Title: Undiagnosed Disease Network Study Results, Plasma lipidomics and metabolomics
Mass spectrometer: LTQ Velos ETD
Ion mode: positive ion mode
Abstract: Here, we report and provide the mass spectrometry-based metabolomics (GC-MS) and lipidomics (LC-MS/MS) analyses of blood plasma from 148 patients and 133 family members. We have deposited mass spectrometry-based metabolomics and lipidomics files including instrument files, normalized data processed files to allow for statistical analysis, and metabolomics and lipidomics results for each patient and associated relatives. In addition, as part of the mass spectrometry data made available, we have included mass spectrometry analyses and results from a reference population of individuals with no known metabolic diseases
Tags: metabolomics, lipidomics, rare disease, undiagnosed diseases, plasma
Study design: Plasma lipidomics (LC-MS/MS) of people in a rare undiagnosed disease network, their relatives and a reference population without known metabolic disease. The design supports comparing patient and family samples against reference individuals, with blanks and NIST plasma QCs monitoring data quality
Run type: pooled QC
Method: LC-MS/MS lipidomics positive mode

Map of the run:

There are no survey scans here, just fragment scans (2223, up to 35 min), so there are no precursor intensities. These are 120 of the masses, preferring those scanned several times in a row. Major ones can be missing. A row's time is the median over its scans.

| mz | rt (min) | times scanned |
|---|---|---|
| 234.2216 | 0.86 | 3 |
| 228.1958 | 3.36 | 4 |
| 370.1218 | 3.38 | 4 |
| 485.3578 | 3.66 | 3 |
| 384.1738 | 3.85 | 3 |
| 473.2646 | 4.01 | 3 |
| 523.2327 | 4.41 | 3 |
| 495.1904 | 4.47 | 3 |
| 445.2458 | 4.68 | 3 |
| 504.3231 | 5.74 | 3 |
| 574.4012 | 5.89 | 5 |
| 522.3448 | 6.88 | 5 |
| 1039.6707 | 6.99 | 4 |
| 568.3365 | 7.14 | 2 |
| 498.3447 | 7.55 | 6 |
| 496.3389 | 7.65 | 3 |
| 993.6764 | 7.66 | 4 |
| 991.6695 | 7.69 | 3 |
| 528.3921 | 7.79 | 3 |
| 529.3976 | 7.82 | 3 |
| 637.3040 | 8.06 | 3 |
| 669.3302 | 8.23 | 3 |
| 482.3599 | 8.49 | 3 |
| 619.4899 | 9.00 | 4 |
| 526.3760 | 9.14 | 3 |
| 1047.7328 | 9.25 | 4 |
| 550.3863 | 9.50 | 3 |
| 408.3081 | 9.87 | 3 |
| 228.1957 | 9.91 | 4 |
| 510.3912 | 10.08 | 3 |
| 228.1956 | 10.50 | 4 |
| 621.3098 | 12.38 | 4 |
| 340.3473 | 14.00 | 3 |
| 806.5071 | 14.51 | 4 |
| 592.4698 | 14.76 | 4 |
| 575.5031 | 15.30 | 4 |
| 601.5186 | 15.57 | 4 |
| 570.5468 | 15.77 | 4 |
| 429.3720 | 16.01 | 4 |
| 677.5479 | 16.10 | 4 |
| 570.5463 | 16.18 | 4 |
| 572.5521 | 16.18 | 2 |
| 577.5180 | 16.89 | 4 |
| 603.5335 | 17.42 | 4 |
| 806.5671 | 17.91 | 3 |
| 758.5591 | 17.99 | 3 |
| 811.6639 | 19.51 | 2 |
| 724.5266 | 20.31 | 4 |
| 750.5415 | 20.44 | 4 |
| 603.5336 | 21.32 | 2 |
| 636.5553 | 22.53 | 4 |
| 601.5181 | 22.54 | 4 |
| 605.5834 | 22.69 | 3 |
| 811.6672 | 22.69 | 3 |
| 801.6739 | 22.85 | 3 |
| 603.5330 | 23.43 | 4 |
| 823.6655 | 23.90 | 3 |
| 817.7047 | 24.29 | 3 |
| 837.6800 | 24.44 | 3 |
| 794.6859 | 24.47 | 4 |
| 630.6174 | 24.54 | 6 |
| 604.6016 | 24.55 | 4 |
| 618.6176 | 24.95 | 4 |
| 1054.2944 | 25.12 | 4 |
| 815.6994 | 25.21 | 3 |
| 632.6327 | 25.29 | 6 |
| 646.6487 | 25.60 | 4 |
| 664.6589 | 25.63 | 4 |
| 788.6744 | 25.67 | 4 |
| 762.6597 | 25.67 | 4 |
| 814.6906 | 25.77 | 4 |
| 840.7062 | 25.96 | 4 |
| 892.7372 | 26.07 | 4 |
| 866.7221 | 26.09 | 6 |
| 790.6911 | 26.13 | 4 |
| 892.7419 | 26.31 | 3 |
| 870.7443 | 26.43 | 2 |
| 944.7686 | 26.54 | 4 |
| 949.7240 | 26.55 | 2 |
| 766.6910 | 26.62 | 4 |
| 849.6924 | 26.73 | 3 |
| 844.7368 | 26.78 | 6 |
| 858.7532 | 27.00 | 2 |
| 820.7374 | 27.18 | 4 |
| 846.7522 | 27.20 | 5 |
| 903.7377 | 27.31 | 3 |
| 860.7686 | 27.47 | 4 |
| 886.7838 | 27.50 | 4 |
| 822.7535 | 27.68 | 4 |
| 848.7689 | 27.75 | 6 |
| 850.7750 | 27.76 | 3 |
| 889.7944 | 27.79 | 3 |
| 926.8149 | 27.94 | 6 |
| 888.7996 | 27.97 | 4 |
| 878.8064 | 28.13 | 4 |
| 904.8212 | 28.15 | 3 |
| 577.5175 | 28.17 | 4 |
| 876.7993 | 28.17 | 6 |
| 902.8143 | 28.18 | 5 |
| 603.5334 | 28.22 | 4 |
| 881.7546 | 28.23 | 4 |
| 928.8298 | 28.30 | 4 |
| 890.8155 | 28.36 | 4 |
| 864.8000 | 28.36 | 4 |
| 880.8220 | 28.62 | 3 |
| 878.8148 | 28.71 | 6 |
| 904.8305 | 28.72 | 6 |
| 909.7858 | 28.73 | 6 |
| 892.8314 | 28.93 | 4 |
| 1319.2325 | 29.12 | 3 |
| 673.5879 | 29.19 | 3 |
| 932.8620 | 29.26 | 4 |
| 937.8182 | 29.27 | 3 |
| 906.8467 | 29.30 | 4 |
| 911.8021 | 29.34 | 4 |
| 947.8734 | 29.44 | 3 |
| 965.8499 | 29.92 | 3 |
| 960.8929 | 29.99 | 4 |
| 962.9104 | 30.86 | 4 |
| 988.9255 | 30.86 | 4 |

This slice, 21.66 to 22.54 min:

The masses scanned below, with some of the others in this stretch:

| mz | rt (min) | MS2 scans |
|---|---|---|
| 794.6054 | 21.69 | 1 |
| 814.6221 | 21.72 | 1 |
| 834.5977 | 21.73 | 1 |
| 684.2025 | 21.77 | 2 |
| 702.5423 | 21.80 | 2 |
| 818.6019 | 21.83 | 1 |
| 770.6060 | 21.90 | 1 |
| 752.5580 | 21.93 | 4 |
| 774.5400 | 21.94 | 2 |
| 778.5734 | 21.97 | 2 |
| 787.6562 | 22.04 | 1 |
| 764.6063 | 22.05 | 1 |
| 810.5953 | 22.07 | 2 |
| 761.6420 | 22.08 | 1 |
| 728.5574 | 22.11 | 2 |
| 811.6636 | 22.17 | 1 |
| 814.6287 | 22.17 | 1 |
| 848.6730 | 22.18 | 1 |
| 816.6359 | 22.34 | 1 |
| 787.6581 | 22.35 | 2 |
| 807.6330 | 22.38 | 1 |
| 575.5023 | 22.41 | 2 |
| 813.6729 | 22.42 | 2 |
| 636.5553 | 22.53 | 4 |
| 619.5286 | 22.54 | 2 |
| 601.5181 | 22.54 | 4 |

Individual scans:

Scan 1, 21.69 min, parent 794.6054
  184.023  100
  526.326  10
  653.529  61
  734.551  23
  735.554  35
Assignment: Ion formula probably C46H85NO7P+. A better scan would help confirm this.

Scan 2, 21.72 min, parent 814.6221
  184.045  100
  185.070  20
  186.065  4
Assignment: Ion formula probably C46H87NO8P+. What was isolated is the M+2 isotope of that ion.

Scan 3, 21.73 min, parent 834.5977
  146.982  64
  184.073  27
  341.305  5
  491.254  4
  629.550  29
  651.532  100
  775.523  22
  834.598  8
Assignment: Ion formula probably C46H86NNaO8P+. Likely class: Glycerophospholipids.
Peak assignments:
146.982 = C2H5NaO4P+
341.305 = C21H41O3+
491.254 = C25H41NaO6P+
629.550 = C41H73O4+
775.523 = C43H77NaO8P+ (loss of C3H9N)
834.598 = C46H86NNaO8P+ (precursor)

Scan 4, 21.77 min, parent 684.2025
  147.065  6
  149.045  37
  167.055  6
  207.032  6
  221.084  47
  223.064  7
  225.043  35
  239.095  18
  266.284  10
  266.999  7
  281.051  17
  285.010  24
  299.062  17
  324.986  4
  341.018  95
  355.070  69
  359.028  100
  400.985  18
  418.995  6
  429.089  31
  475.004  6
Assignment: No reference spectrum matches. Formula: undetermined. Small ions: 149.045 C5H9O5+, 147.065 C6H11O4+.

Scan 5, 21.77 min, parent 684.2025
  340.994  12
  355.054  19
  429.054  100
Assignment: Likely siloxane background ion. A better scan would help confirm this.

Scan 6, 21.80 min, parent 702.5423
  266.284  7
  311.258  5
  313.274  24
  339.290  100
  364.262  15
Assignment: Ion C39H77NO7P+, likely [M+H]+ of C39H76NO7P; structure open. Likely class: Glycerophospholipids.
Peak assignments:
266.284 = C18H36N+
311.258 = C19H35O3+
313.274 = C19H37O3+
339.290 = C21H39O3+
364.262 = C18H39NO4P+

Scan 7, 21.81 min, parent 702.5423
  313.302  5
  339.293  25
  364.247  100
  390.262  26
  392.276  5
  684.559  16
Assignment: Composition C39H77NO7P+; not identified further. A better scan would help confirm this.

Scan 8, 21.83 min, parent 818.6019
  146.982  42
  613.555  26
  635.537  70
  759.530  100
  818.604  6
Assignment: Ion C46H86NNaO7P+, likely [M+Na]+ of C46H86NO7P; structure open.
Peak assignments:
146.982 = C2H5NaO4P+
613.555 = C41H73O3+
759.530 = C43H77NaO7P+ (loss of C3H9N)
818.604 = C46H86NNaO7P+ (precursor)

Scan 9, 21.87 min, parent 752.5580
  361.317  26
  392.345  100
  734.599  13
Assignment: Ion formula probably C43H79NO7P+. A better scan would help confirm this.

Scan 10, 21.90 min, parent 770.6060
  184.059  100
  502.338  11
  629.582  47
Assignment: Ion formula probably C44H85NO7P+. A better scan would help confirm this.

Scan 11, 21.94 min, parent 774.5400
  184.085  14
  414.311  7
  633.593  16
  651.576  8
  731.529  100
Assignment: Ion formula probably C43H78NNaO7P+. A better scan would help confirm this.

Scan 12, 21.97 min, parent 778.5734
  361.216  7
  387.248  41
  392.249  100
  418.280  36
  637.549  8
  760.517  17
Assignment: A weak lead: PE O-40:6, C45H80NO7P, [M+H]+. A better scan would help confirm this.
Peak assignments:
361.216 = C25H29O2+

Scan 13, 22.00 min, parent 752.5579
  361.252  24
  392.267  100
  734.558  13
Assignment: Ion formula probably C43H79NO7P+.

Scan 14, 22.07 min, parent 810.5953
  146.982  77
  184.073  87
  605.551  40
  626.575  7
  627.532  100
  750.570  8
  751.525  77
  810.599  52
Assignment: Ion formula probably C44H86NNaO8P+. A better scan would help confirm this.
Peak assignments:
146.982 = C2H5NaO4P+
605.551 = C39H73O4+
751.525 = C41H77NaO8P+ (loss of C3H9N)
810.599 = C44H86NNaO8P+ (precursor)

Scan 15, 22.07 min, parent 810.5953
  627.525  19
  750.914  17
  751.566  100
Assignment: Ion formula probably C44H86NNaO8P+. A better scan would help confirm this.
Peak assignments:
751.566 = C44H80O7P+

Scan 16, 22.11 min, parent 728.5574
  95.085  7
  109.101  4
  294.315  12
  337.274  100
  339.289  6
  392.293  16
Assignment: Composition C41H79NO7P+; not identified further. Likely class: Glycerophospholipids.
Peak assignments:
95.085 = C7H11+
109.101 = C8H13+
294.315 = C20H40N+
337.274 = C21H37O3+
339.289 = C21H39O3+
392.293 = C20H43NO4P+

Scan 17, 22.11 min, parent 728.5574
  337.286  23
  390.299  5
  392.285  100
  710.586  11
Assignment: Composition C41H79NO7P+; not identified further. A better scan would help confirm this.

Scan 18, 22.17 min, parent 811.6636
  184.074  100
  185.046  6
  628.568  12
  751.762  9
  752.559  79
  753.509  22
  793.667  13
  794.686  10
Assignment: sphingomyelin; SM 42:3;O2; C47H91N2O6P; [M+H]+.
Peak assignments:
184.074 = C5H15NO4P+
628.568 = C41H74NO3+

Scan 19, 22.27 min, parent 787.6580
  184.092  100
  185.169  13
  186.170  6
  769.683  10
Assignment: Ion formula probably C45H90N2O6P+. What was isolated is the M+2 isotope of that ion.

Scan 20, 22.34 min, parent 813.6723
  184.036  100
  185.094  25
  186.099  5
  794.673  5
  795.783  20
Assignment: Ion formula probably C47H92N2O6P+. What was isolated is the M+2 isotope of that ion.

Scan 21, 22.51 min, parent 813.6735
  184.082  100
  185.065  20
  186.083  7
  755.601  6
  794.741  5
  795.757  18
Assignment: Ion formula probably C47H92N2O6P+. What was isolated is the M+2 isotope of that ion.

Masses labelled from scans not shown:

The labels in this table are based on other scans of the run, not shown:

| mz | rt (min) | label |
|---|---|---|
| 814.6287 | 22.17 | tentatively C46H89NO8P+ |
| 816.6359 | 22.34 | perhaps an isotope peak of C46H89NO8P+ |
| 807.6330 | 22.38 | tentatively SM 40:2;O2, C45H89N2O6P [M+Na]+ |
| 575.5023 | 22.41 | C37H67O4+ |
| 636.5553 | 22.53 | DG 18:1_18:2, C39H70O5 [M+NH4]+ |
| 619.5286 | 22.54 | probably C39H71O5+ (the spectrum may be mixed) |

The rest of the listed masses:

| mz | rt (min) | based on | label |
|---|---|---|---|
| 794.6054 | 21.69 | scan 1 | tentatively C46H85NO7P+ |
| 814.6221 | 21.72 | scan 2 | perhaps an isotope peak of C46H87NO8P+ |
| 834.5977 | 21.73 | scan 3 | tentatively C46H86NNaO8P+ |
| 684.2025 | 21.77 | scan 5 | probably a siloxane background ion |
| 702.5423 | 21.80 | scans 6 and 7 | probably C39H76NO7P [M+H]+ |
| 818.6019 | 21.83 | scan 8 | probably C46H86NO7P [M+Na]+ |
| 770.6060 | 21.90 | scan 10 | tentatively C44H85NO7P+ |
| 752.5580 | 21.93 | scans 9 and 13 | tentatively C43H79NO7P+ |
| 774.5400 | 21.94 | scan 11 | tentatively C43H78NNaO7P+ |
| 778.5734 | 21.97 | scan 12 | tentatively PE O-40:6, C45H80NO7P [M+H]+ |
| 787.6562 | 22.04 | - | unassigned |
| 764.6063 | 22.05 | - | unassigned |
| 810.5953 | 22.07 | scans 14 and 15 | tentatively C44H86NNaO8P+ |
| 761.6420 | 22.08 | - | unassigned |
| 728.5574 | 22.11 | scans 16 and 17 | C41H79NO7P+ |
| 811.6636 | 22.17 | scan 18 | SM 42:3;O2, C47H91N2O6P [M+H]+ |
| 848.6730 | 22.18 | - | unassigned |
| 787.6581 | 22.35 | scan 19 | perhaps an isotope peak of C45H90N2O6P+ |
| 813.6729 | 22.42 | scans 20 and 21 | perhaps an isotope peak of C47H92N2O6P+ |
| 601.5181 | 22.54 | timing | probably [M+H-H2O]+ of the molecule that gives 636.5553 (DG 18:1_18:2) |

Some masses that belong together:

- At 22.53 min, 2 masses probably come from one molecule, DG 18:1_18:2 (C39H70O5): 636.5553 [M+NH4]+ and 601.5181 [M+H-H2O]+.